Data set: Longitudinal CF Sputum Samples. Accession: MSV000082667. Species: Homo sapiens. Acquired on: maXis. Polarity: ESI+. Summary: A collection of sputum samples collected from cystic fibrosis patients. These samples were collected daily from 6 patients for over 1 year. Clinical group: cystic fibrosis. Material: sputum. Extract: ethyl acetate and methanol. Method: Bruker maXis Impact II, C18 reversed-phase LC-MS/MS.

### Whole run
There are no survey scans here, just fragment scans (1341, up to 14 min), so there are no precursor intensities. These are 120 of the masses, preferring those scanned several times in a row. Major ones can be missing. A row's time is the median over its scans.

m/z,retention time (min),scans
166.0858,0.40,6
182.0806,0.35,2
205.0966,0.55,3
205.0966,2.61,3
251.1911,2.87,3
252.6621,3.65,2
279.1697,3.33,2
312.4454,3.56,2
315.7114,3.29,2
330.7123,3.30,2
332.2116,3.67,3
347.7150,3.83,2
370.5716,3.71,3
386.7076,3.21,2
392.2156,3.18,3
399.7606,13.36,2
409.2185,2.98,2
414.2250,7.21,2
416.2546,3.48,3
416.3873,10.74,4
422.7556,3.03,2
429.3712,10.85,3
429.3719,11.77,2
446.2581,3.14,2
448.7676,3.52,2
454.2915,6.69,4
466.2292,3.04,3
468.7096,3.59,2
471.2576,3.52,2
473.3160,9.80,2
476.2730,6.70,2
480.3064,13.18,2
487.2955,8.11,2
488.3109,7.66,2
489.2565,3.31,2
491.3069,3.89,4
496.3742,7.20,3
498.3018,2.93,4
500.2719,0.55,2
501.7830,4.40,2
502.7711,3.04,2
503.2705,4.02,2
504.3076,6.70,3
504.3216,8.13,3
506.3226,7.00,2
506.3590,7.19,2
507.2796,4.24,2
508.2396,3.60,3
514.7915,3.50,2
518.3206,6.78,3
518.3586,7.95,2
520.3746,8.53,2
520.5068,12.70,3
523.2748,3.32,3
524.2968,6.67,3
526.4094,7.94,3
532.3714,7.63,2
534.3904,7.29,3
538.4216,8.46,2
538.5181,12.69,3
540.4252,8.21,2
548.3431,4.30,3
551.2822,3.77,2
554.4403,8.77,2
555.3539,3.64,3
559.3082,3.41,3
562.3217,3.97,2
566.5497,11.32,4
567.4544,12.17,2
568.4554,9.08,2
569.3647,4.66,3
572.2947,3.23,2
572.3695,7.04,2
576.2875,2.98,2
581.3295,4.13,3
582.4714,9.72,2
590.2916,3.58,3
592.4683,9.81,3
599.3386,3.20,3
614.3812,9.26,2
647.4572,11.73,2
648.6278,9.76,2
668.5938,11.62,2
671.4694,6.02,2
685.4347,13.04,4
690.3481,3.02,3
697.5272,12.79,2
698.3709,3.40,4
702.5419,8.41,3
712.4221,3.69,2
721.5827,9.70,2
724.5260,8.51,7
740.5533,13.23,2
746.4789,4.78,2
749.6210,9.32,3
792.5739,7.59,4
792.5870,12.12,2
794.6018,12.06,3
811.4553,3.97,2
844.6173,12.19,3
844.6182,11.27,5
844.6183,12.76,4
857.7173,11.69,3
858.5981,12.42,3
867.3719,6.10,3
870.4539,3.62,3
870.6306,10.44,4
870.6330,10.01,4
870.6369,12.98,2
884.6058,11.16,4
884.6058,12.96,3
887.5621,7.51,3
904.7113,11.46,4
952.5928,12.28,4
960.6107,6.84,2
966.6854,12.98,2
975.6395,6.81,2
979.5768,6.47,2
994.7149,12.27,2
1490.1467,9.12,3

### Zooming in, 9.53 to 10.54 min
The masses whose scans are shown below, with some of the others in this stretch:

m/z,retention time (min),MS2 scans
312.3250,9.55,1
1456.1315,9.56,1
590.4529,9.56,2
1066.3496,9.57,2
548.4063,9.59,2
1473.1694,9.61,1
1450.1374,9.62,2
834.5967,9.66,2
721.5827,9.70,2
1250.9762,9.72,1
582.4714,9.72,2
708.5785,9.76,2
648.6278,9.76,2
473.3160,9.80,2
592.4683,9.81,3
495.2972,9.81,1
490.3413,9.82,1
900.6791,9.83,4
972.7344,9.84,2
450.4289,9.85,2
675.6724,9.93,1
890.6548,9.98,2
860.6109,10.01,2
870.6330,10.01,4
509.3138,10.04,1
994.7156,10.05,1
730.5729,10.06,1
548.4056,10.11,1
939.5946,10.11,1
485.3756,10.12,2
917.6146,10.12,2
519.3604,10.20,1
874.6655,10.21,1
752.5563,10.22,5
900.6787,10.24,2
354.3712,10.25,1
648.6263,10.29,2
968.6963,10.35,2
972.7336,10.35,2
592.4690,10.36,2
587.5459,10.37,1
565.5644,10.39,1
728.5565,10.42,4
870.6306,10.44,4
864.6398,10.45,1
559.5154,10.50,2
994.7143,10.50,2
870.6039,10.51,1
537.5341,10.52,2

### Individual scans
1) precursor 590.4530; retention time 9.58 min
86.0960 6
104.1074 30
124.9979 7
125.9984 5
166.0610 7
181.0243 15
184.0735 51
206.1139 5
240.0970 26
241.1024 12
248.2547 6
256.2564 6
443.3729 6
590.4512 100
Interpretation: Composition C32H65NO6P+; not identified further. A better scan would help confirm this.

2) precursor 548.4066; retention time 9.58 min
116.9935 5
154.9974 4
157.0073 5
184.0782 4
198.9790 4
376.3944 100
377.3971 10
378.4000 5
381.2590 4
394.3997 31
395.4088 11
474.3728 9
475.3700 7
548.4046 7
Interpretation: A weak lead: LPE O-24:2, C29H58NO6P, [M+H]+. A better scan would help confirm this.
Peak formulas, by exact mass:
  376.3944 C26H50N+
  548.4046 C29H59NO6P+ (precursor)

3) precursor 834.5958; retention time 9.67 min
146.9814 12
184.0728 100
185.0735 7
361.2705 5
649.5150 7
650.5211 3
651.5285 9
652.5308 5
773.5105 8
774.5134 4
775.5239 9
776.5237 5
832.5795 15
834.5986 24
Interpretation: Likely formula C48H84NO8P ([M+H]+, ion C48H85NO8P+). Class: Glycerophospholipids.
Peak formulas, by exact mass:
  651.5285 C36H76O7P+
  652.5308 C42H70NO4+
  775.5239 C45H76O8P+ (C3H9N lost)
  776.5237 C44H75NO8P+ (C4H10 lost)
  834.5986 C48H85NO8P+ (precursor)

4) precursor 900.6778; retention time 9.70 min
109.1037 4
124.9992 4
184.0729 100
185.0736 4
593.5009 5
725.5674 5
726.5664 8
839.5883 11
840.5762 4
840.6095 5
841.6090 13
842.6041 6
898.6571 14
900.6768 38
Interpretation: Ion formula probably C54H95NO7P+. A better scan would help confirm this.
Peak formulas, by exact mass:
  841.6090 C51H86O7P+ (C3H9N lost)
  842.6041 C50H85NO7P+ (C4H10 lost)
  900.6768 C54H95NO7P+ (precursor)

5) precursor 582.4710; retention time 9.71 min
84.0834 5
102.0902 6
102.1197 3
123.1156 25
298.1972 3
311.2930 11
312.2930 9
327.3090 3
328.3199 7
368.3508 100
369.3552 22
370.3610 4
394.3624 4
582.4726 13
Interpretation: Composition C34H64NO6+; not identified further. A better scan would help confirm this.
Peak formulas, by exact mass:
  102.0902 C5H12NO+
  123.1156 C9H15+
  311.2930 C20H39O2+
  328.3199 C20H42NO2+
  368.3508 C23H46NO2+
  582.4726 C34H64NO6+ (precursor)

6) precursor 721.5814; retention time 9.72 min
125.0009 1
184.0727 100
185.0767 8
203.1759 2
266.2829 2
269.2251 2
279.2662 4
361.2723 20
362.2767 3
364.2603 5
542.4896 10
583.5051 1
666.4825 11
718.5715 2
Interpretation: A weak lead: PC O-31:1, C39H78NO7P, [M+NH4]+.
Peak formulas, by exact mass:
  361.2723 C23H37O3+
  364.2603 C18H39NO4P+

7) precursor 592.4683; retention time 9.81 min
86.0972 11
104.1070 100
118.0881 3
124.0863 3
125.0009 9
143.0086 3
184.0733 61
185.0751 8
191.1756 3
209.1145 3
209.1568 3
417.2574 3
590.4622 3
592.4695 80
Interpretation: A weak lead: LPC O-24:1, C32H66NO6P, [M+H]+. A better scan would help confirm this.
Peak formulas, by exact mass:
  86.0972 C5H12N+
  104.1070 C5H14NO+

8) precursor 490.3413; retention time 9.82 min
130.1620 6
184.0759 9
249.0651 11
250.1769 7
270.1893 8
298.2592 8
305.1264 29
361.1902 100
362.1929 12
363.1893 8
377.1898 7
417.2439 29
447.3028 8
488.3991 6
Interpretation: Ion formula probably C29H49NO3P+. A better scan would help confirm this.
Peak formulas, by exact mass:
  361.1902 C21H30O3P+
  447.3028 C27H44O3P+ (C2H5N lost)
Ranked candidates for C29H45O3P [M+NH4]+:
  25% bis(2,4-ditert-butylphenyl) methyl phosphite, COP(Oc1ccc(C(C)(C)C)cc1C(C)(C)C)Oc1ccc(C(C)(C)C)cc1C(C)(C)C
  7% CC(C)(C)c1ccc(OP(C)(=O)Oc2ccc(C(C)(C)C)cc2C(C)(C)C)c(C(C)(C)C)c1
  68% none of these

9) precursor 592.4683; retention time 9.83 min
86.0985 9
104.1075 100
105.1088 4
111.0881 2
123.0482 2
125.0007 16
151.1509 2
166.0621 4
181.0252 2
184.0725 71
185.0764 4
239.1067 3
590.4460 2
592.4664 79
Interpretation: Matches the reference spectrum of LPC O-24:1: C32H66NO6P, ion [M+H]+. Double-bond position and branching are not determined.
Peak formulas, by exact mass:
  104.1075 C5H14NO+
  166.0621 C5H13NO3P+
  592.4664 C32H67NO6P+ (precursor)

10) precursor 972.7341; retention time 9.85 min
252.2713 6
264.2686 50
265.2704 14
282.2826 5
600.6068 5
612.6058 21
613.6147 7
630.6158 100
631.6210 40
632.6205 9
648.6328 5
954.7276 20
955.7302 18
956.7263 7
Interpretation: Likely formula C54H101NO13 ([M+H]+, ion C54H102NO13+).
Peak formulas, by exact mass:
  264.2686 C18H34N+
  600.6068 C41H78NO+
  612.6058 C42H78NO+
  630.6158 C42H80NO2+
  955.7302 C54H101NO12+•

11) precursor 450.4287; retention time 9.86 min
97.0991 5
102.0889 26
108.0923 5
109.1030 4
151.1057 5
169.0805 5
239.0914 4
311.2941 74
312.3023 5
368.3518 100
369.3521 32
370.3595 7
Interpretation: Composition C29H56NO2+; not identified further.
Peak formulas, by exact mass:
  311.2941 C20H39O2+
  368.3518 C23H46NO2+ (C6H10 lost)
  369.3521 C27H45+

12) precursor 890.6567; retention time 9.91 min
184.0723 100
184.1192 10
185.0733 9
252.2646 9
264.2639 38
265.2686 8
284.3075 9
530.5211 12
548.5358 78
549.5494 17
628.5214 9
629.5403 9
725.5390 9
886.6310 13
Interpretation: PC 44:6, C52H92NO8P, [M+H]+; phosphatidylcholine by its class-specific fragments.

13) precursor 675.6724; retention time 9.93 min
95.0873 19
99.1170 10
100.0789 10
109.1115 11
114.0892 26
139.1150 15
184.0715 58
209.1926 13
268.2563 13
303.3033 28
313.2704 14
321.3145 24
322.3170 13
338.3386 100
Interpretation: The ion at 338.3386 would be the monomer if this is a proton-bound dimer. Small ions: 99.1170 C7H15+.

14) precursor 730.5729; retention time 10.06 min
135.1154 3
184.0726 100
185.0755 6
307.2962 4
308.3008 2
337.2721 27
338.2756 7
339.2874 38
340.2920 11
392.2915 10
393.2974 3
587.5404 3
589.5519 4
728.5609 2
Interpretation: Composition C41H81NO7P+; not identified further.
Peak formulas, by exact mass:
  337.2721 C21H37O3+
  339.2874 C21H39O3+
  392.2915 C20H43NO4P+

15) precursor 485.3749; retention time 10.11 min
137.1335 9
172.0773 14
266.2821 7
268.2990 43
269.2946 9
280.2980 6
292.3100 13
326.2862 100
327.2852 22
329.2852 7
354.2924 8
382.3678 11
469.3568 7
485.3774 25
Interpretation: Likely formula C27H52N2O3S ([M+H]+, ion C27H53N2O3S+). A better scan would help confirm this.
Peak formulas, by exact mass:
  268.2990 C18H38N+
  269.2946 C17H37N2+
  280.2980 C19H38N+
  326.2862 C20H40NS+
  329.2852 C20H41OS+
  382.3678 C24H48NO2+
  485.3774 C27H53N2O3S+ (precursor)

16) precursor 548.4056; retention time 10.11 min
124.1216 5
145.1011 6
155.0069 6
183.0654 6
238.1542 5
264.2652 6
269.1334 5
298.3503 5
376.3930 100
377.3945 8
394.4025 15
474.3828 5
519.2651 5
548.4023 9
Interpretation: Likely the lipid LPE O-24:2 (C29H58NO6P, [M+H]+). A better scan would help confirm this.
Peak formulas, by exact mass:
  145.1011 C11H13+
  376.3930 C26H50N+
  394.4025 C26H52NO+
  548.4023 C29H59NO6P+ (precursor)

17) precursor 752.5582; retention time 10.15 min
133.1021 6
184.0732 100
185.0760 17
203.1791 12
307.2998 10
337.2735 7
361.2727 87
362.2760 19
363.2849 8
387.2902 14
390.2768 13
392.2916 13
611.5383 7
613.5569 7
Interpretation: Composition C43H79NO7P+; not identified further.
Peak formulas, by exact mass:
  203.1791 C15H23+
  307.2998 C21H39O+
  337.2735 C21H37O3+
  361.2727 C23H37O3+
  387.2902 C25H39O3+
  392.2916 C20H43NO4P+
  611.5383 C41H71O3+
  613.5569 C41H73O3+

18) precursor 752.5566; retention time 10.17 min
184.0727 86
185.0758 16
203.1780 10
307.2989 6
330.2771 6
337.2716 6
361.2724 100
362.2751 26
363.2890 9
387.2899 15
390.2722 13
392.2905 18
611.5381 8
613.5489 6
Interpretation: Composition C43H79NO7P+; not identified further.
Peak formulas, by exact mass:
  203.1780 C15H23+
  307.2989 C21H39O+
  330.2771 C22H36NO+
  337.2716 C21H37O3+
  361.2724 C23H37O3+
  363.2890 C23H39O3+
  387.2899 C25H39O3+
  392.2905 C20H43NO4P+
  611.5381 C41H71O3+

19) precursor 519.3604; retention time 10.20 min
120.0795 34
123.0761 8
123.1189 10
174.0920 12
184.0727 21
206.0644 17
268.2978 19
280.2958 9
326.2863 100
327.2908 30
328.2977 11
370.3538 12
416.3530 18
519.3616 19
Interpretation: Likely formula C30H50N2O3S ([M+H]+, ion C30H51N2O3S+). A better scan would help confirm this.
Peak formulas, by exact mass:
  120.0795 C8H10N+
  123.0761 C3H11N2O3+
  326.2863 C20H40NS+
  328.2977 C23H38N+
  519.3616 C30H51N2O3S+ (precursor)
Ranked candidates for C30H50N2O3S [M+H]+:
  19% CCCCCCCCC=CCCCCCCCCNC(CS)C(=O)NC(Cc1ccccc1)C(=O)O (in silico)
  81% none of these

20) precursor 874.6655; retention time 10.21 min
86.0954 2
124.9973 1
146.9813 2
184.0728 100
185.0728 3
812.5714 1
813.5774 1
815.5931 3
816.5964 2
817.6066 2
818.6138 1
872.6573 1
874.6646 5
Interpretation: A weak lead: PC O-44:7, C52H92NO7P, [M+H]+. A better scan would help confirm this.

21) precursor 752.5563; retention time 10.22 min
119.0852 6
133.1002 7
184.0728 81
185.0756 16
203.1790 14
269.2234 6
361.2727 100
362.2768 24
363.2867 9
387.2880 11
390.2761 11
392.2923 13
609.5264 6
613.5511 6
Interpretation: Composition C43H79NO7P+; not identified further.
Peak formulas, by exact mass:
  119.0852 C9H11+
  133.1002 C10H13+
  203.1790 C15H23+
  361.2727 C23H37O3+
  387.2880 C25H39O3+
  390.2761 C20H41NO4P+
  613.5511 C41H73O3+

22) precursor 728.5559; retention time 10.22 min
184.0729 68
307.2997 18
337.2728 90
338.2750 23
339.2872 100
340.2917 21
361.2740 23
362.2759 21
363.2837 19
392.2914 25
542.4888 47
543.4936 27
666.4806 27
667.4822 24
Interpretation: Composition C41H79NO7P+; not identified further.
Peak formulas, by exact mass:
  307.2997 C21H39O+
  337.2728 C21H37O3+
  339.2872 C21H39O3+
  361.2740 C23H37O3+
  392.2914 C20H43NO4P+
  543.4936 C40H63+

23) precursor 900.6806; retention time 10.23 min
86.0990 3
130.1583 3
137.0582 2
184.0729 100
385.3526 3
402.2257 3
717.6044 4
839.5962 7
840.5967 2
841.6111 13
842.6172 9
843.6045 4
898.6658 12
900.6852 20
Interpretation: A weak lead: PC O-46:8, C54H94NO7P, [M+H]+. A better scan would help confirm this.
Peak formulas, by exact mass:
  841.6111 C51H86O7P+ (C3H9N lost)
  900.6852 C54H95NO7P+ (precursor)

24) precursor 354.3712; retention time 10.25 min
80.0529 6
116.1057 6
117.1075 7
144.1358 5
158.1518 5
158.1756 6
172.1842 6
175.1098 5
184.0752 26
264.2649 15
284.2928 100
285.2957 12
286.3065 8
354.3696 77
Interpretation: Tentative formulas, best first: C23H48NO+ 0.27.

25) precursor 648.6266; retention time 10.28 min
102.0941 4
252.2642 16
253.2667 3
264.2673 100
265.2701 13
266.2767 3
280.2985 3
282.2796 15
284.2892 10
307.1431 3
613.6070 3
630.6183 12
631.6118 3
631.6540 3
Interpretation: Cer 18:1;O2/24:1, C42H81NO3, [M+H]+; ceramide by its class-specific fragments.
Peak formulas, by exact mass:
  264.2673 C18H34N+
  282.2796 C18H36NO+
  630.6183 C42H80NO2+ (H2O lost)

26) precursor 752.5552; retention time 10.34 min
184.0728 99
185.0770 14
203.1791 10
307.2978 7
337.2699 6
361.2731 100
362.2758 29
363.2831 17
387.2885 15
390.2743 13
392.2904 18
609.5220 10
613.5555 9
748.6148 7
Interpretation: Composition C43H79NO7P+; not identified further. Class: Glycerophospholipids.
Peak formulas, by exact mass:
  203.1791 C15H23+
  307.2978 C21H39O+
  361.2731 C23H37O3+
  387.2885 C25H39O3+
  390.2743 C20H41NO4P+
  392.2904 C20H43NO4P+
  613.5555 C41H73O3+

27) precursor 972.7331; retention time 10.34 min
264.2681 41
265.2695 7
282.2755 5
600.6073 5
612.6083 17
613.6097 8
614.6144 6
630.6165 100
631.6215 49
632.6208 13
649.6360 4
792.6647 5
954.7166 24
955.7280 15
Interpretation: Likely formula C54H101NO13 ([M+H]+, ion C54H102NO13+).
Peak formulas, by exact mass:
  264.2681 C18H34N+
  600.6073 C41H78NO+
  612.6083 C42H78NO+
  630.6165 C42H80NO2+
  955.7280 C54H101NO12+•

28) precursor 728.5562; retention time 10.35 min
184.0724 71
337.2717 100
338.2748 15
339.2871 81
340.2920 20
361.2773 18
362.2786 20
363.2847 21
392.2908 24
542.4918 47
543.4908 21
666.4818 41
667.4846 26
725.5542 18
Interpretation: Composition C41H79NO7P+; not identified further.
Peak formulas, by exact mass:
  337.2717 C21H37O3+
  339.2871 C21H39O3+
  361.2773 C26H35N+•
  392.2908 C20H43NO4P+
  542.4918 C36H64NO2+
  666.4818 C38H69NO6P+

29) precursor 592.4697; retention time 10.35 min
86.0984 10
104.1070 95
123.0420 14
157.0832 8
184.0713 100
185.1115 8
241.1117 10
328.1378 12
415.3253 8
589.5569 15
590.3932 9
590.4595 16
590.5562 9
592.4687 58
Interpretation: Composition C32H67NO6P+; not identified further.

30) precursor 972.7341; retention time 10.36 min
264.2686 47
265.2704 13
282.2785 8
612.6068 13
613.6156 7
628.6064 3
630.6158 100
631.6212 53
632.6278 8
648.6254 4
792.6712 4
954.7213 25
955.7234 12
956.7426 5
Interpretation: Likely formula C54H101NO13 ([M+H]+, ion C54H102NO13+).
Peak formulas, by exact mass:
  264.2686 C18H34N+
  282.2785 C18H36NO+
  612.6068 C42H78NO+
  630.6158 C42H80NO2+
  648.6254 C42H82NO3+
  954.7213 C54H100NO12+ (H2O lost)

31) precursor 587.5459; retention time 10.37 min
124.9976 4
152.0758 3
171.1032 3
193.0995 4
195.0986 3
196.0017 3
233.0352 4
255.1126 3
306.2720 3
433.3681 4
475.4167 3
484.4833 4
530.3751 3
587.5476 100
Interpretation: Ion formula probably C36H72N2NaO2+. This ion alone may not settle the call.

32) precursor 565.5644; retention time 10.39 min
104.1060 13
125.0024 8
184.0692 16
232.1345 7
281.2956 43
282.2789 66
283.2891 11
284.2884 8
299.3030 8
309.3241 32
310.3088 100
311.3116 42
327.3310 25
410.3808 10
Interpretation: [M+H]+ of C36H72N2O2; a weak lead is N-[2-(hexadecanoylamino)ethyl]octadecanamide, CCCCCCCCCCCCCCCCCC(=O)NCCNC(=O)CCCCCCCCCCCCCCC or something close to it. A better scan would help confirm this.
Peak formulas, by exact mass:
  104.1060 C5H14NO+
  281.2956 C18H37N2+
  282.2789 C18H36NO+
  310.3088 C20H40NO+

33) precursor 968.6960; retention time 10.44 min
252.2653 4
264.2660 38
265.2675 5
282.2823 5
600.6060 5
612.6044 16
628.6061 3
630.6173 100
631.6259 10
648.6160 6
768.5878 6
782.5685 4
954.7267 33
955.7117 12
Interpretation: A weak lead: Hex2Cer 40:1;O2, C52H99NO13, [M+Na]+. A better scan would help confirm this.
Peak formulas, by exact mass:
  264.2660 C16H35NNa+

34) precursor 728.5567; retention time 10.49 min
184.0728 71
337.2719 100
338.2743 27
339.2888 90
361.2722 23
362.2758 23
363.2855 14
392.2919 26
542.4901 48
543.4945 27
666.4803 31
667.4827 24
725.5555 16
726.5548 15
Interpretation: Composition C41H79NO7P+; not identified further. Class: Glycerophospholipids.
Peak formulas, by exact mass:
  337.2719 C21H37O3+
  339.2888 C21H39O3+
  361.2722 C23H37O3+
  392.2919 C20H43NO4P+
  542.4901 C36H64NO2+

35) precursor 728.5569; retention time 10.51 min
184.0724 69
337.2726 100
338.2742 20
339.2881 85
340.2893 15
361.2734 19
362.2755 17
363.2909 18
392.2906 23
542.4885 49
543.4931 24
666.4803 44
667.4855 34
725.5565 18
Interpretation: Composition C41H79NO7P+; not identified further.
Peak formulas, by exact mass:
  337.2726 C21H37O3+
  339.2881 C21H39O3+
  361.2734 C23H37O3+
  363.2909 C26H37N+•
  392.2906 C20H43NO4P+

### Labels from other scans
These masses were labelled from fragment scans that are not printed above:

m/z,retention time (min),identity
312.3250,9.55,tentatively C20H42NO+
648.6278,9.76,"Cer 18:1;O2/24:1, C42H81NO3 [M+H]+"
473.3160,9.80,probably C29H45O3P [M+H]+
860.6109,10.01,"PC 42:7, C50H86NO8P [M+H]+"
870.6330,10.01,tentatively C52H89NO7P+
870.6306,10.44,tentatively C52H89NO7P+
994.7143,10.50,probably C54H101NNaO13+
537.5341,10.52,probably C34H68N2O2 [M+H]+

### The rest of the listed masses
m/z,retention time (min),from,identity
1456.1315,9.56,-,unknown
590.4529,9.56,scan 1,probably C32H65NO6P+
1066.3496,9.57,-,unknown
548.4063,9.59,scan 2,"tentatively LPE O-24:2, C29H58NO6P [M+H]+"
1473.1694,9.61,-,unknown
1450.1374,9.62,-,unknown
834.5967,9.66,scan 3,probably C48H84NO8P [M+H]+
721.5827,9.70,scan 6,"tentatively PC O-31:1, C39H78NO7P [M+NH4]+"
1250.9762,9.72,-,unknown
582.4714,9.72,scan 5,probably C34H64NO6+
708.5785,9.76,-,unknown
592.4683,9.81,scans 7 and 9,"putatively LPC O-24:1, C32H66NO6P [M+H]+"
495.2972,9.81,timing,probably [M+Na]+ of the molecule that gives 473.3160 (C29H45O3P)
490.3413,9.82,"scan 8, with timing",probably [M+NH4]+ of the molecule that gives 473.3160 (C29H45O3P)
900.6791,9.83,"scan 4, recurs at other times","tentatively C54H95NO7P+ (perhaps background, or a peak's tail)"
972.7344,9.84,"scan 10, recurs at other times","probably C54H101NO13 [M+H]+ (perhaps background, or a peak's tail)"
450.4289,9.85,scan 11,C29H56NO2+
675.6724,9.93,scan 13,unknown
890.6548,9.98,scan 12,"PC 44:6, C52H92NO8P [M+H]+"
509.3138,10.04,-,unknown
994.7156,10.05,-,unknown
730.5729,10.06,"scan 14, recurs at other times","C41H81NO7P+ (perhaps background, or a peak's tail)"
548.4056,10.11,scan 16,"likely LPE O-24:2, C29H58NO6P [M+H]+"
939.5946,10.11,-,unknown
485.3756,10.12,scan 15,probably C27H52N2O3S [M+H]+
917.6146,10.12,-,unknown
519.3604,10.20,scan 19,probably C30H50N2O3S [M+H]+
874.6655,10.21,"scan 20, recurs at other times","tentatively PC O-44:7, C52H92NO7P [M+H]+ (perhaps background, or a peak's tail)"
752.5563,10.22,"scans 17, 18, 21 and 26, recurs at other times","C43H79NO7P+ (perhaps background, or a peak's tail)"
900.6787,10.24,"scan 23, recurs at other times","tentatively PC O-46:8, C54H94NO7P [M+H]+ (perhaps background, or a peak's tail)"
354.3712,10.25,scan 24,unknown
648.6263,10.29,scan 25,"Cer 18:1;O2/24:1, C42H81NO3 [M+H]+"
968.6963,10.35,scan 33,"tentatively Hex2Cer 40:1;O2, C52H99NO13 [M+Na]+"
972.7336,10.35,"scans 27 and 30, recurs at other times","probably C54H101NO13 [M+H]+ (perhaps background, or a peak's tail)"
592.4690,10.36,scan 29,probably C32H67NO6P+
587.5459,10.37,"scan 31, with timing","probably [M+Na]+ of the molecule that gives 565.5644 (tentatively N-[2-(hexadecanoylamino)ethyl]octadecanamide or an isomer), usually a lab contaminant"
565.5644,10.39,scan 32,"tentatively N-[2-(hexadecanoylamino)ethyl]octadecanamide or an isomer, C36H72N2O2 [M+H]+, usually a lab contaminant"
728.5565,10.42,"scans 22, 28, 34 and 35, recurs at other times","C41H79NO7P+ (perhaps background, or a peak's tail)"
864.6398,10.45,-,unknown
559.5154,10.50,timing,probably [M+Na]+ of the molecule that gives 537.5341 (C34H68N2O2)
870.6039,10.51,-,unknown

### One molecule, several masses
- At 9.80 min, 3 masses probably come from one molecule, C29H45O3P: 473.3160 [M+H]+, 495.2972 [M+Na]+ and 490.3413 [M+NH4]+.
- At 10.39 min, 2 masses probably come from one molecule, tentatively N-[2-(hexadecanoylamino)ethyl]octadecanamide or an isomer (C36H72N2O2), usually a lab contaminant: 565.5644 [M+H]+ and 587.5459 [M+Na]+.
- At 10.52 min, 2 masses probably come from one molecule, C34H68N2O2: 537.5341 [M+H]+ and 559.5154 [M+Na]+.